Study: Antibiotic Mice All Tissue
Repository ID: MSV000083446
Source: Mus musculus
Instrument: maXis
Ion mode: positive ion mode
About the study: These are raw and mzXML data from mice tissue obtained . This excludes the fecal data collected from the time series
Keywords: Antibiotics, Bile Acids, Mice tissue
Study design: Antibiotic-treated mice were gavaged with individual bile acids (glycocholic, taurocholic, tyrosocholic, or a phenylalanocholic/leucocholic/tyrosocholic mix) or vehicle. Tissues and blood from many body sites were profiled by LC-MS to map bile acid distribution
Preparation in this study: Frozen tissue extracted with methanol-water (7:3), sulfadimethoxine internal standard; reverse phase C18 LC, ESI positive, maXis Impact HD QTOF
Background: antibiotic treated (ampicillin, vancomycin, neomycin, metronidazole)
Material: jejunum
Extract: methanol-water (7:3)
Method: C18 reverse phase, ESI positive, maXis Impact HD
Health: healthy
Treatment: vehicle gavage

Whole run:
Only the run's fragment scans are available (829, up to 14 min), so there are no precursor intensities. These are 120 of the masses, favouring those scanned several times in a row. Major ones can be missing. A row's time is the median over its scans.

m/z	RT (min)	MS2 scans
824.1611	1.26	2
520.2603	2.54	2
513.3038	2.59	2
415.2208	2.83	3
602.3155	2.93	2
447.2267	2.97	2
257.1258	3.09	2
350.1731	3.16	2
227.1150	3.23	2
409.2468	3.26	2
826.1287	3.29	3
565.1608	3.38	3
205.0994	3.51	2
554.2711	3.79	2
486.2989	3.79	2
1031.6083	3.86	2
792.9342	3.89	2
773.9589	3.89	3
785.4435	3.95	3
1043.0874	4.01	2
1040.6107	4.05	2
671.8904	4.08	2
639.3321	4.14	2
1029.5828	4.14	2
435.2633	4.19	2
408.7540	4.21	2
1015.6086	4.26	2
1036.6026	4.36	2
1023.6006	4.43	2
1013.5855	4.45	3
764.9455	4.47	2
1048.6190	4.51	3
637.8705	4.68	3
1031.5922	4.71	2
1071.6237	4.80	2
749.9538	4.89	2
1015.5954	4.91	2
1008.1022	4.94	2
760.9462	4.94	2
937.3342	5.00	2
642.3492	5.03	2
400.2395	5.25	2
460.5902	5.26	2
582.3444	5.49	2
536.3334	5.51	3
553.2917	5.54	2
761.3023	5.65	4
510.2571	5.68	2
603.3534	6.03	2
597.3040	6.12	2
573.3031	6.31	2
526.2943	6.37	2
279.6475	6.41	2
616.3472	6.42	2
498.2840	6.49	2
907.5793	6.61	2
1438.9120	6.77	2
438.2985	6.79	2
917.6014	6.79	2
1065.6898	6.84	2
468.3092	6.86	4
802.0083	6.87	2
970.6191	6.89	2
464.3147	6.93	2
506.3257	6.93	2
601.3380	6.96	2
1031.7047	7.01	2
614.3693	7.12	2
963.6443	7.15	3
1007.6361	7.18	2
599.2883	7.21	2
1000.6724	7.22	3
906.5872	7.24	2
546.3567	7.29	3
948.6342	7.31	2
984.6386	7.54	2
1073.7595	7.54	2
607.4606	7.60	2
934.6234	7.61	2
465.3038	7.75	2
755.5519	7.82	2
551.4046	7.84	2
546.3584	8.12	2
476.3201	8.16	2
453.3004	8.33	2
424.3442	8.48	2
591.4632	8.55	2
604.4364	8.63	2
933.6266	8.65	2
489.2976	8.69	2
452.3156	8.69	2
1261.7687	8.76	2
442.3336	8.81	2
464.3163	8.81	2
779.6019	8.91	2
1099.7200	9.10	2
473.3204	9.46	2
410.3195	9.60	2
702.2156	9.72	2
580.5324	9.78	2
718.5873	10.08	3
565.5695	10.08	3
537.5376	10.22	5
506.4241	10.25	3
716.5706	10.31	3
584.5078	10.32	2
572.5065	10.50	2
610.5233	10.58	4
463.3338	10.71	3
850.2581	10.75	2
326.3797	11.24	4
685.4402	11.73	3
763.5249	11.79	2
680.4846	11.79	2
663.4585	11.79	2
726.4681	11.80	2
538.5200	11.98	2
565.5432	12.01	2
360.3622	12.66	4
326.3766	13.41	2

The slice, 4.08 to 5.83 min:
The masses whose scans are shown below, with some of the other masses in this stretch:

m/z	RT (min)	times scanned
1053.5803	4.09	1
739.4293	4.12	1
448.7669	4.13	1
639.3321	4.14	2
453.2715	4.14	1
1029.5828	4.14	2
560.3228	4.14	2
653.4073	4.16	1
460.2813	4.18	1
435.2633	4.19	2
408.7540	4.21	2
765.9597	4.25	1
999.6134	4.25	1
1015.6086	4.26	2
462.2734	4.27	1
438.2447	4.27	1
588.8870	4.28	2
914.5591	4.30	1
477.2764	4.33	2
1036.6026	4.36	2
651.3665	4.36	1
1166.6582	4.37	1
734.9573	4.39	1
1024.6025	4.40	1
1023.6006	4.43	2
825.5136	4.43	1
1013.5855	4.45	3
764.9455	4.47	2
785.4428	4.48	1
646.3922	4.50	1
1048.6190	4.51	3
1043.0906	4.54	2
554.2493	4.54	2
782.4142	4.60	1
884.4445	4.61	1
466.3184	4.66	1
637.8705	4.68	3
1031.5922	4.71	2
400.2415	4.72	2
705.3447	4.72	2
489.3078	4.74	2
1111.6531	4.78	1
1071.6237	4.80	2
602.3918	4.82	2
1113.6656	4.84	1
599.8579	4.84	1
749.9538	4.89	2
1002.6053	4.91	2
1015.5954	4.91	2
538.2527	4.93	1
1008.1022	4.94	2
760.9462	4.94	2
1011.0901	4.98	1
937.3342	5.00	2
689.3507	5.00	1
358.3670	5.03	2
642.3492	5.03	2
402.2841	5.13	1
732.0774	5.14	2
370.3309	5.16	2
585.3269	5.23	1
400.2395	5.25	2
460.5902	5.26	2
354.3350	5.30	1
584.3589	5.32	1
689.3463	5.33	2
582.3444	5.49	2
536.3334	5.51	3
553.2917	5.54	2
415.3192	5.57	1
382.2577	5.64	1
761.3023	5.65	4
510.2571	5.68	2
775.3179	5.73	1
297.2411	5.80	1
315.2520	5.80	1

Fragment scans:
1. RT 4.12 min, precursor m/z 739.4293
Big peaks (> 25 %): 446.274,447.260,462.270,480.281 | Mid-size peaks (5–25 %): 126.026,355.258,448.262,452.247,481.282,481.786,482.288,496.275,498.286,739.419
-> Not annotated.

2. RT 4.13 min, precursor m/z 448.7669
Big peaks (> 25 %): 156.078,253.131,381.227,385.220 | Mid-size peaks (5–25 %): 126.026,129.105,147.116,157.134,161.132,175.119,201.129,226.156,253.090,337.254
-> Not annotated.

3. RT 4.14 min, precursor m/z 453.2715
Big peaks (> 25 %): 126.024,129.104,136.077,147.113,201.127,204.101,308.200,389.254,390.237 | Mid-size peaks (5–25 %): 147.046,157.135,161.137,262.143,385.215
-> Mass differences fit CH2O2 + H2O to 389.254.

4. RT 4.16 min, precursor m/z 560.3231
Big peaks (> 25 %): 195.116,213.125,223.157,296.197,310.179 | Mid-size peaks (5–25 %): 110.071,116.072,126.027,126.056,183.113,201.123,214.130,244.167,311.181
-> By mass alone: 116.072 C5H10NO2+.

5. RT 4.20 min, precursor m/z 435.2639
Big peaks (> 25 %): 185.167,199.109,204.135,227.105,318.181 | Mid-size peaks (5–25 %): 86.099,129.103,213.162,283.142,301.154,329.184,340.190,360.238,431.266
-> Best ion formula, uncertain: C22H35N4O5+. Another ion of the same compound would help confirm this.

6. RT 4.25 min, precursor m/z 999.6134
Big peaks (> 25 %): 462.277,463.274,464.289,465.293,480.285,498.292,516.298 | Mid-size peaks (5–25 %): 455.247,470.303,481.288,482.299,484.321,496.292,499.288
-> Best ion formula, uncertain: C52H91N2O12S2+.

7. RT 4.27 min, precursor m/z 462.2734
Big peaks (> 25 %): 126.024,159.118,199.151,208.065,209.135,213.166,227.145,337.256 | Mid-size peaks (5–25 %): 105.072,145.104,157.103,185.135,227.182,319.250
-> Assigned product ions: 208.065 C7H14NO4S+, 199.151 C12H23S+, 159.118 C12H15+, 126.024 C2H8NO3S+. Best ion formula, uncertain: C26H40NO4S+.

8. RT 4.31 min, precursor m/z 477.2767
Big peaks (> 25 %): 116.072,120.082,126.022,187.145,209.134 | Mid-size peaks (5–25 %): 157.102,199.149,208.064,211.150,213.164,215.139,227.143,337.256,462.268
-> Best ion formula, uncertain: C24H37N4O6+. A better scan would help confirm this.

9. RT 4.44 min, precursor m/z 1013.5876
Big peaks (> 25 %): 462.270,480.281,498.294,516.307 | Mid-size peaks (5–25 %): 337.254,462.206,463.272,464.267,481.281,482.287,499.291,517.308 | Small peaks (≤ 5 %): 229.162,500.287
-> Best ion formula, uncertain: C52H89N2O13S2+. Another ion of the same compound would help confirm this.

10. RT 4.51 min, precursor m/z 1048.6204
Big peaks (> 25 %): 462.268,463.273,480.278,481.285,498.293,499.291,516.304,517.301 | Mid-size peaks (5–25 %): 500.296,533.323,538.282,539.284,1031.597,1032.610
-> Composition C52H94N3O14S2+; not identified further. Another ion of the same compound would help confirm this.

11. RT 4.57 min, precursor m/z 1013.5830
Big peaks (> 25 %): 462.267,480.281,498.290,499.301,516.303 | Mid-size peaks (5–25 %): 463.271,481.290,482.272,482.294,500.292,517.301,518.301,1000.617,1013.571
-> Best ion formula, uncertain: C52H89N2O13S2+. Another ion of the same compound would help confirm this.

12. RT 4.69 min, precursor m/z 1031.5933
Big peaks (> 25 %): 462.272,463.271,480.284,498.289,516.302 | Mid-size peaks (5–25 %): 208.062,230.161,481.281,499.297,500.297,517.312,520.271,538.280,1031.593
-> Composition C52H91N2O14S2+; not identified further.

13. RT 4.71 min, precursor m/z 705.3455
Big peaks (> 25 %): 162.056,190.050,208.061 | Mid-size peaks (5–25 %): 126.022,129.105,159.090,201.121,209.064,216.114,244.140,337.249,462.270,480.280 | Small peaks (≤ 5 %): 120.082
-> No confident match or formula.

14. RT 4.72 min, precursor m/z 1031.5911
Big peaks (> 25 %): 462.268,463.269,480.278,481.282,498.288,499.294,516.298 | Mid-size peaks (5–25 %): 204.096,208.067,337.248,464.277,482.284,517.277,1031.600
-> Composition C52H91N2O14S2+; not identified further. Class: Steroids and steroid derivatives.

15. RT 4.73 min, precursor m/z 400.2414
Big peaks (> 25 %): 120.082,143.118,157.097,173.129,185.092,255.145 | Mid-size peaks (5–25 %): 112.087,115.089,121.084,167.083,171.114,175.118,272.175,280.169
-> By mass alone: 115.089 C5H11N2O+.

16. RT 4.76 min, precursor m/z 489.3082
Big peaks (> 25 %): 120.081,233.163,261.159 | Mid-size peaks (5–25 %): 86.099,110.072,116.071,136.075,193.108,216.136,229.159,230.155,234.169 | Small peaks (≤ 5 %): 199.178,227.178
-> Assigned product ions: 233.163 C9H21N4O3+, 230.155 C15H20NO+, 229.159 C16H21O+, 120.081 C8H10N+, 116.071 C5H10NO2+, 110.072 C5H8N3+. Ion C26H41N4O5+, likely [M+H]+ of C26H40N4O5; structure open. Class: Polypeptides.

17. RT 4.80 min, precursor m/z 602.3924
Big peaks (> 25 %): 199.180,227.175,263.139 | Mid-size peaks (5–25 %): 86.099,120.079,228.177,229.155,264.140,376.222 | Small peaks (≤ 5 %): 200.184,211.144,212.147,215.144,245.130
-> Fragments: 264.140 C18H18NO+, 263.139 C14H19N2O3+, 229.155 C11H21N2O3+, 227.175 C12H23N2O2+, 211.144 C11H19N2O2+, 199.180 C11H23N2O+. Ion C32H52N5O6+, likely [M+H]+ of C32H51N5O6; structure open. Class: Polypeptides.
Ranked candidates for C32H51N5O6 [M+H]+:
- CCC(C)C(N)C(=O)NC(C(=O)NC(C(=O)N1CCCC1C(=O)NC(Cc1ccccc1)C(=O)O)C(C)CC)C(C)CC (in silico) (0.11)
- other (0.89)

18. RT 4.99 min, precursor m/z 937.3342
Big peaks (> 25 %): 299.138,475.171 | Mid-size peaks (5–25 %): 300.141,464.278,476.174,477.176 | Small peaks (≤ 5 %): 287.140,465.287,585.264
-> Tentatively Bilirubin diglucuronide, C=CC1=C(C)C(=Cc2[nH]c(Cc3[nH]c(C=C4NC(=O)C(C)=C4C=C)c(C)c3CCC(=O)OC3OC(C(=O)O)C(O)C(O)C3O)c(CCC(=O)OC3OC(C(=O)O)C(O)C(O)C3O)c2C)NC1=O or a related isomer (C45H52N4O18, [M+H]+). Class: Tetrapyrroles and derivatives.
Ranked candidates for C45H52N4O18 [M+H]+:
- Bilirubin diglucuronide, C=CC1=C(C)C(=Cc2[nH]c(Cc3[nH]c(C=C4NC(=O)C(C)=C4C=C)c(C)c3CCC(=O)OC3OC(C(=O)O)C(O)C(O)C3O)c(CCC(=O)OC3OC(C(=O)O)C(O)C(O)C3O)c2C)NC1=O (0.30)
- C=CC1=C(C)C(OC(=O)C2OC(O)C(O)C(O)C2O)=NC1=Cc1[nH]c(Cc2[nH]c(C=C3N=C(OC(=O)C4OC(O)C(O)C(O)C4O)C(C=C)=C3C)c(C)c2CCC(=O)O)c(CCC(=O)O)c1C (0.04)
- other (0.66)

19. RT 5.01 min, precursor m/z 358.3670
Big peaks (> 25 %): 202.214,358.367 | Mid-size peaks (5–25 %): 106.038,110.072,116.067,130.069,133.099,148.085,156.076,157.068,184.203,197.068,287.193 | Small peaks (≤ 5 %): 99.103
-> Best ion formula, uncertain: C22H48NO2+. A better scan would help confirm this.

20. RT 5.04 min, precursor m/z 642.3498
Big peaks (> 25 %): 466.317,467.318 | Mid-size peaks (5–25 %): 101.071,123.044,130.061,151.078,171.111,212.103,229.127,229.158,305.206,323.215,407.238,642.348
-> Mass differences fit C6H8O6 to 466.317. Ion C32H52NO12+, likely [M+H]+ of C32H51NO12; structure open. A better scan would help confirm this.
Ranked candidates for C32H51NO12 [M+H]+:
- C[N+](C)(C)CC(CC(=O)[O-])OC(=O)CCCCCCCCCCCCc1cc(O)cc(OC2OC(C(=O)O)C(O)C(O)C2O)c1 (in silico) (0.12)
- other (0.88)

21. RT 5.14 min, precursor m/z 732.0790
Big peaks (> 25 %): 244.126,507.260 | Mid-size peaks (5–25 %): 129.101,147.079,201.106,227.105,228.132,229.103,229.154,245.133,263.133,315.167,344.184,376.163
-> Unknown.

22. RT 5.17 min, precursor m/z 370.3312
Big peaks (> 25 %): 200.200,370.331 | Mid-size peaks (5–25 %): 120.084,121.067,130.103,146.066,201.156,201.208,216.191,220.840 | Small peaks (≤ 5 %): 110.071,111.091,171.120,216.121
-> Best ion formula, uncertain: C22H44NO3+. A better scan would help confirm this.

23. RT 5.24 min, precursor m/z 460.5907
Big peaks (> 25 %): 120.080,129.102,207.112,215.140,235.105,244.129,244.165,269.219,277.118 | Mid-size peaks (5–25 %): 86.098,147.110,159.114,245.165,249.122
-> By mass alone: 86.098 C5H12N+. Possible markers: 86.098 (leucine or isoleucine immonium).

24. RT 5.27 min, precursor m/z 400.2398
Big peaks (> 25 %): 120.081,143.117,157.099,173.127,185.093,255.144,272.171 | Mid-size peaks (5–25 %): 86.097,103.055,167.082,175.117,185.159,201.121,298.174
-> By mass alone: 86.097 C5H12N+.

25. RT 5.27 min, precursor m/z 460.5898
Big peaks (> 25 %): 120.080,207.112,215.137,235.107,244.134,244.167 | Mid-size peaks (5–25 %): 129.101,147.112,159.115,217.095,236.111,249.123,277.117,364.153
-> By mass alone: 147.112 C6H15N2O2+.

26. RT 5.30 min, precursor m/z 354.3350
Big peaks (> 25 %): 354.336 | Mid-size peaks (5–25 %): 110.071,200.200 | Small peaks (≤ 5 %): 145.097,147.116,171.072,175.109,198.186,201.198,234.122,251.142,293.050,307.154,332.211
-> Best ion formula, uncertain: C22H44NO2+. A better scan would help confirm this.

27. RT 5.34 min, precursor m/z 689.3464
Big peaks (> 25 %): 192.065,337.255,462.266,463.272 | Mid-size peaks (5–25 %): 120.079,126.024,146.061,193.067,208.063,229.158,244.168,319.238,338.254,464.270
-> Best ion formula, uncertain: C36H53N2O9S+.
Ranked candidates for C36H52N2O9S [M+H]+:
- CC(CCC(=O)NCCS(=O)(=O)O)C1CCC2C3C(O)CC4CC(OC(=O)CC5C(=O)Nc6ccccc65)CCC4(C)C3CC(O)C12C (in silico) (0.16)
- other (0.84)

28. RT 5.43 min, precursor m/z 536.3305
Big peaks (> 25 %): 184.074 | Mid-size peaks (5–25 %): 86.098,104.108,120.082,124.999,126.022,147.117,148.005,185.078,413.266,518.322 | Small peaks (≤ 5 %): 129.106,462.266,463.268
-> Best ion formula, uncertain: C26H51NO8P+. A better scan would help confirm this.

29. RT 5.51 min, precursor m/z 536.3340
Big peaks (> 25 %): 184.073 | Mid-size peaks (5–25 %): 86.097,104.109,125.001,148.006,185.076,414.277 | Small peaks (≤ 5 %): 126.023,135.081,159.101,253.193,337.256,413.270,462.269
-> Best ion formula, uncertain: C26H51NO8P+. A better scan would help confirm this.

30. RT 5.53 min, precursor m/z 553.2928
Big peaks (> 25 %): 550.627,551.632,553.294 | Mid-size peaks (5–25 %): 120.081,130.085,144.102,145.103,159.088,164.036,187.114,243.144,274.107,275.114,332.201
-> No annotation.

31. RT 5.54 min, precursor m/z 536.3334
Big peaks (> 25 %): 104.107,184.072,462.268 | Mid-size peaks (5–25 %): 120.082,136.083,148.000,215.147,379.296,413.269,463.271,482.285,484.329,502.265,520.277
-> Best ion formula, uncertain: C26H51NO8P+. A better scan would help confirm this.

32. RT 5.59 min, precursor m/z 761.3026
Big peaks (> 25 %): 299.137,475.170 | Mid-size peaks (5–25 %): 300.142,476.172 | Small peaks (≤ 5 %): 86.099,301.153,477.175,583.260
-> Tentatively Bilirubin glucuronide, C=CC1=C(C)C(=Cc2[nH]c(Cc3[nH]c(C=C4NC(=O)C(C)=C4C=C)c(C)c3CCC(=O)O)c(CCC(=O)OC3OC(C(=O)O)C(O)C(O)C3O)c2C)NC1=O or a related isomer (C39H44N4O12, [M+H]+). Class: Tetrapyrroles and derivatives.
Ranked candidates for C39H44N4O12 [M+H]+:
- Bilirubin glucuronide, C=CC1=C(C)C(=Cc2[nH]c(Cc3[nH]c(C=C4NC(=O)C(C)=C4C=C)c(C)c3CCC(=O)O)c(CCC(=O)OC3OC(C(=O)O)C(O)C(O)C3O)c2C)NC1=O (0.23)
- mono(glucosyluronic acid)bilirubin, C=CC1=C(C)C(=Cc2[nH]c(Cc3[nH]c(C=C4NC(=O)C(C)=C4C=C)c(C)c3CCC(=O)OC3OC(C(=O)O)C(O)C(O)C3O)c(CCC(=O)O)c2C)NC1=O (0.21)
- C=CC1=C(C)C(=Cc2[nH]c(Cc3[nH]c(C=C4NC(=O)C(C)=C4C=C)c(C)c3CCC(=O)O)c(CCC(=O)OC3C(O)C(O)OC(C(=O)O)C3O)c2C)NC1=O (0.03)
- C=CC1=C(C)C(=Cc2[nH]c(Cc3[nH]c(C=C4NC(=O)C(C)=C4C=C)c(C)c3CCC(=O)O)c(CCC(=O)OC3C(O)OC(C(=O)O)C(O)C3O)c2C)NC1=O (0.03)
- other (0.50)

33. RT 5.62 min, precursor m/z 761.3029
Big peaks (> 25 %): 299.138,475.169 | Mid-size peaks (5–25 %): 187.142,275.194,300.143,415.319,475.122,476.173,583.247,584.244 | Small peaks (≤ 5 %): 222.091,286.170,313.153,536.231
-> Best ion formula, uncertain: C39H45N4O12+. A better scan would help confirm this.
Ranked candidates for C39H44N4O12 [M+H]+:
- Bilirubin glucuronide, C=CC1=C(C)C(=Cc2[nH]c(Cc3[nH]c(C=C4NC(=O)C(C)=C4C=C)c(C)c3CCC(=O)O)c(CCC(=O)OC3OC(C(=O)O)C(O)C(O)C3O)c2C)NC1=O (0.10)
- mono(glucosyluronic acid)bilirubin, C=CC1=C(C)C(=Cc2[nH]c(Cc3[nH]c(C=C4NC(=O)C(C)=C4C=C)c(C)c3CCC(=O)OC3OC(C(=O)O)C(O)C(O)C3O)c(CCC(=O)O)c2C)NC1=O (0.09)
- C=CC1=C(C)C(=Cc2[nH]c(Cc3[nH]c(C=C4NC(=O)C(C)=C4C=C)c(C)c3CCC(=O)O)c(CCC(=O)OC3C(O)OC(C(=O)O)C(O)C3O)c2C)NC1=O (0.03)
- other (0.78)

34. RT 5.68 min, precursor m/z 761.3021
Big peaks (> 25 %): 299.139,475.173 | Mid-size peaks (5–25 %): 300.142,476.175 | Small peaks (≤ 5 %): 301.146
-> Tentatively Bilirubin glucuronide, C=CC1=C(C)C(=Cc2[nH]c(Cc3[nH]c(C=C4NC(=O)C(C)=C4C=C)c(C)c3CCC(=O)O)c(CCC(=O)OC3OC(C(=O)O)C(O)C(O)C3O)c2C)NC1=O or a related isomer (C39H44N4O12, [M+H]+). Class: Tetrapyrroles and derivatives.
Ranked candidates for C39H44N4O12 [M+H]+:
- Bilirubin glucuronide, C=CC1=C(C)C(=Cc2[nH]c(Cc3[nH]c(C=C4NC(=O)C(C)=C4C=C)c(C)c3CCC(=O)O)c(CCC(=O)OC3OC(C(=O)O)C(O)C(O)C3O)c2C)NC1=O (0.23)
- mono(glucosyluronic acid)bilirubin, C=CC1=C(C)C(=Cc2[nH]c(Cc3[nH]c(C=C4NC(=O)C(C)=C4C=C)c(C)c3CCC(=O)OC3OC(C(=O)O)C(O)C(O)C3O)c(CCC(=O)O)c2C)NC1=O (0.21)
- C=CC1=C(C)C(=Cc2[nH]c(Cc3[nH]c(C=C4NC(=O)C(C)=C4C=C)c(C)c3CCC(=O)O)c(CCC(=O)OC3C(O)C(O)OC(C(=O)O)C3O)c2C)NC1=O (0.03)
- C=CC1=C(C)C(=Cc2[nH]c(Cc3[nH]c(C=C4NC(=O)C(C)=C4C=C)c(C)c3CCC(=O)O)c(CCC(=O)OC3C(O)OC(C(=O)O)C(O)C3O)c2C)NC1=O (0.03)
- other (0.50)

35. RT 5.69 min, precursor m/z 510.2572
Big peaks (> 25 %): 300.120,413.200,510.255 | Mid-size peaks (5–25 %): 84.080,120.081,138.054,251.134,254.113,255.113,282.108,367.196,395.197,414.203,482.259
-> Mass differences fit CO to 482.259. Best ion formula, uncertain: C26H37N3NaO6+. Another ion of the same compound would help confirm this.

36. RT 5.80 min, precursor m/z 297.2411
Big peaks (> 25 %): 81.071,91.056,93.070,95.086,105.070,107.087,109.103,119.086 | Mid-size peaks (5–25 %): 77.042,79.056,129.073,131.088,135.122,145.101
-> Best ion formula, uncertain: C18H33O3+. A better scan would help confirm this.

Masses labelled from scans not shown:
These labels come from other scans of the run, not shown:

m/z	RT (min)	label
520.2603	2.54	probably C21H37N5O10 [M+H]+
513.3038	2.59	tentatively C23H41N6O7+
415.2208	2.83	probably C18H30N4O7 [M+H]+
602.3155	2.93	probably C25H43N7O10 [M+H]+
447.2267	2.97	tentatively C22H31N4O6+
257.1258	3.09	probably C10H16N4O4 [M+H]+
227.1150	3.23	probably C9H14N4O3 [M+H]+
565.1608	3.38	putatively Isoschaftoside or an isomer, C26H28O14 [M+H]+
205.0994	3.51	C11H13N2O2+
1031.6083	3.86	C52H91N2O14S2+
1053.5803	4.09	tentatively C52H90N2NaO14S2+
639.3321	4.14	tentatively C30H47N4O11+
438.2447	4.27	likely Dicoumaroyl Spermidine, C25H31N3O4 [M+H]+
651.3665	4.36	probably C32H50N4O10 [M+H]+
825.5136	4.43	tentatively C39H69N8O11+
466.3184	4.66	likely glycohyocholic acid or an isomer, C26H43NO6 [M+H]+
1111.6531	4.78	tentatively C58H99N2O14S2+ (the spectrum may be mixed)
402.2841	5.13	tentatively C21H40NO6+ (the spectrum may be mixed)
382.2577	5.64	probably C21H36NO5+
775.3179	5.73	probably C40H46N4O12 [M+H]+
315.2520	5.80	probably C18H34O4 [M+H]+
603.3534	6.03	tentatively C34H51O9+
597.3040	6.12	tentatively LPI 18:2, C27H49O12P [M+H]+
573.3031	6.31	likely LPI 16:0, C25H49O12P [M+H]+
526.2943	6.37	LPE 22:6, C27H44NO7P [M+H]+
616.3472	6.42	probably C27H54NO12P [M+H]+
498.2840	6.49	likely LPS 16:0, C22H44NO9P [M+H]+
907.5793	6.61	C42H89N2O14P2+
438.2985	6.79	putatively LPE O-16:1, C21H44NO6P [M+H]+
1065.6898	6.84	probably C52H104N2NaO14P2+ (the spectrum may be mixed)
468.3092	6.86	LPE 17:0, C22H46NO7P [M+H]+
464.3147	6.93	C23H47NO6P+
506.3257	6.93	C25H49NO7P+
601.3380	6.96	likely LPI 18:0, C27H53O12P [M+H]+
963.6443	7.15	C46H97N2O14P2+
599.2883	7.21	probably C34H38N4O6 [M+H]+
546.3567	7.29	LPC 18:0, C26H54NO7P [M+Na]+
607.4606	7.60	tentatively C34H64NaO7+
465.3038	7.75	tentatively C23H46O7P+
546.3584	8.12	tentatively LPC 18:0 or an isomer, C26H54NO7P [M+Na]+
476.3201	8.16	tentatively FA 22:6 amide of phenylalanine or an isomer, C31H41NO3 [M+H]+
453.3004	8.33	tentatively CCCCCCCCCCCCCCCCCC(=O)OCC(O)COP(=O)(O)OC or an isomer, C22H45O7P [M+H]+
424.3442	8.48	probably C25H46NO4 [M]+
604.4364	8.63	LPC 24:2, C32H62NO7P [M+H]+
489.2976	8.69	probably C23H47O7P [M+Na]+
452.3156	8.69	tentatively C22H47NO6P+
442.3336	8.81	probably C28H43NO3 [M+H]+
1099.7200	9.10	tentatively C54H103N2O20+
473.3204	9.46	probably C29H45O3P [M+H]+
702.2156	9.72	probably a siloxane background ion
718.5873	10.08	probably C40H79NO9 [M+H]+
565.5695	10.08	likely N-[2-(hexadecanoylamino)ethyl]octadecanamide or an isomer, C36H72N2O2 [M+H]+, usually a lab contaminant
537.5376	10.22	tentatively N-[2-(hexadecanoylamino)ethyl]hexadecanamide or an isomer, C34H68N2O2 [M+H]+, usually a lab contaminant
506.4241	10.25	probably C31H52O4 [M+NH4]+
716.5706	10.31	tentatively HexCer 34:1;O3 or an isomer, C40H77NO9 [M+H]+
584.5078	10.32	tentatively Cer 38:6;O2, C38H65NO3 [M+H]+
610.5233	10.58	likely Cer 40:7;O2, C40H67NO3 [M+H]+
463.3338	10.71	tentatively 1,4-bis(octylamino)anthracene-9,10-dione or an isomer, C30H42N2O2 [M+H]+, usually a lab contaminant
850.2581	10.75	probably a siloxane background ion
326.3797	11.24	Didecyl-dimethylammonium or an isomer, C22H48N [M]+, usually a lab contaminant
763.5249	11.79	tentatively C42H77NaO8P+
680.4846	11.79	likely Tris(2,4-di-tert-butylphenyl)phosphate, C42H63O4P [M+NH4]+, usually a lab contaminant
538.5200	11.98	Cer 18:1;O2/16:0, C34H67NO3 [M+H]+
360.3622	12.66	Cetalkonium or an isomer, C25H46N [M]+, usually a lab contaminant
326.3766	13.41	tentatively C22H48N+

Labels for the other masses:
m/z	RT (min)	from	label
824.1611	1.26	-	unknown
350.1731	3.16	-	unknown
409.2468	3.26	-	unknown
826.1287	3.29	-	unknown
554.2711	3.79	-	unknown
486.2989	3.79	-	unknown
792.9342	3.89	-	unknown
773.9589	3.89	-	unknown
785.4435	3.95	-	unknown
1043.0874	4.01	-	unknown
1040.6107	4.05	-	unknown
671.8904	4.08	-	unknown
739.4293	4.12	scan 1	unknown
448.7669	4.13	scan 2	unknown
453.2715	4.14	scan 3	unknown
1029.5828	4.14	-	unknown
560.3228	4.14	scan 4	unknown
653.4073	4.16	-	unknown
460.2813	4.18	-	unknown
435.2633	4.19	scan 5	tentatively C22H35N4O5+
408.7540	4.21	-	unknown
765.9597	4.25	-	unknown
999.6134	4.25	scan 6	tentatively C52H91N2O12S2+
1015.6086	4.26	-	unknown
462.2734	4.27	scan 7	tentatively C26H40NO4S+
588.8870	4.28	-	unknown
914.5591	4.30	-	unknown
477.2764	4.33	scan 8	tentatively C24H37N4O6+
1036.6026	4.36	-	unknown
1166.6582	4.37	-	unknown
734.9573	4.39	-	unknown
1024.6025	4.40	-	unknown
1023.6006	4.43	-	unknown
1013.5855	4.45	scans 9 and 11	tentatively C52H89N2O13S2+
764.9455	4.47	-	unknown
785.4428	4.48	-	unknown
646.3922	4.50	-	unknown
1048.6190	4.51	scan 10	probably C52H94N3O14S2+
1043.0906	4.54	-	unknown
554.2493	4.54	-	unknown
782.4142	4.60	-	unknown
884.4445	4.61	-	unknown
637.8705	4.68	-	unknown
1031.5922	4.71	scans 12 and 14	C52H91N2O14S2+
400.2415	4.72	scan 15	unknown
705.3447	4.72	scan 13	unknown
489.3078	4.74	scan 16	probably C26H40N4O5 [M+H]+
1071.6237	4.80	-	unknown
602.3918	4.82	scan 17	probably C32H51N5O6 [M+H]+
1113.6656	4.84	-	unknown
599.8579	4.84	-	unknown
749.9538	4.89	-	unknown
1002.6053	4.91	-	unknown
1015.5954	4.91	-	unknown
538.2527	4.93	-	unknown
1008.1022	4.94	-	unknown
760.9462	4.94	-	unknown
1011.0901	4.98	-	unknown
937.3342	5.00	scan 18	tentatively Bilirubin diglucuronide or an isomer, C45H52N4O18 [M+H]+
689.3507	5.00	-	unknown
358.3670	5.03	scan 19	tentatively C22H48NO2+
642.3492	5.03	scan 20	probably C32H51NO12 [M+H]+
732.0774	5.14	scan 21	unknown
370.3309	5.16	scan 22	tentatively C22H44NO3+
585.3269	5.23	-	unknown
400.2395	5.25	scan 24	unknown
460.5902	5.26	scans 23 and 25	unknown
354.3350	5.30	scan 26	tentatively C22H44NO2+
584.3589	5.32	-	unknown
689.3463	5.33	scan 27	tentatively C36H53N2O9S+
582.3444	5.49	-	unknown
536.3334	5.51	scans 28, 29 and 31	tentatively C26H51NO8P+
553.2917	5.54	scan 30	unknown
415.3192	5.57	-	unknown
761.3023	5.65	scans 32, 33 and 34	tentatively Bilirubin glucuronide or an isomer, C39H44N4O12 [M+H]+
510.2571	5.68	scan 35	tentatively C26H37N3NaO6+
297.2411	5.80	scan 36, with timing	probably [M+H-H2O]+ of the molecule that gives 315.2520 (C18H34O4)
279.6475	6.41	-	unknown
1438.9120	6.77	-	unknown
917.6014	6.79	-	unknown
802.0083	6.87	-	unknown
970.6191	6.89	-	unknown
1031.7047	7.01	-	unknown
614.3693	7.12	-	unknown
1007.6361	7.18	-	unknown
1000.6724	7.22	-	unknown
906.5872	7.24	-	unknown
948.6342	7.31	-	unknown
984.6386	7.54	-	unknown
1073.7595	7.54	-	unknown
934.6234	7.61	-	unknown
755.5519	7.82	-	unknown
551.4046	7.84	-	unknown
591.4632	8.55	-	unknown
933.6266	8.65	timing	probably [2M+H]+ of the molecule that gives 489.2976 (C23H47O7P)
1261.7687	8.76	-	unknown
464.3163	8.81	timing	probably [M+Na]+ of the molecule that gives 442.3336 (C28H43NO3)
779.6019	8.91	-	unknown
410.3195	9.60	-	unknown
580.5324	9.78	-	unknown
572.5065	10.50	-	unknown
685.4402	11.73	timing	probably [M+Na]+ of the molecule that gives 680.4846 (likely Tris(2,4-di-tert-butylphenyl)phosphate), usually a lab contaminant
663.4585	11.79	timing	probably [M+H]+ of the molecule that gives 680.4846 (likely Tris(2,4-di-tert-butylphenyl)phosphate), usually a lab contaminant
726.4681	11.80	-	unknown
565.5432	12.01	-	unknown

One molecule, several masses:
- At 5.80 min, 2 masses probably come from one molecule, C18H34O4: 315.2520 [M+H]+ and 297.2411 [M+H-H2O]+.
- At 8.69 min, 2 masses probably come from one molecule, C23H47O7P: 489.2976 [M+Na]+ and 933.6266 [2M+H]+.
- At 8.81 min, 2 masses probably come from one molecule, C28H43NO3: 442.3336 [M+H]+ and 464.3163 [M+Na]+.
- At 11.79 min, 3 masses probably come from one molecule, likely Tris(2,4-di-tert-butylphenyl)phosphate (C42H63O4P), usually a lab contaminant: 680.4846 [M+NH4]+, 663.4585 [M+H]+ and 685.4402 [M+Na]+.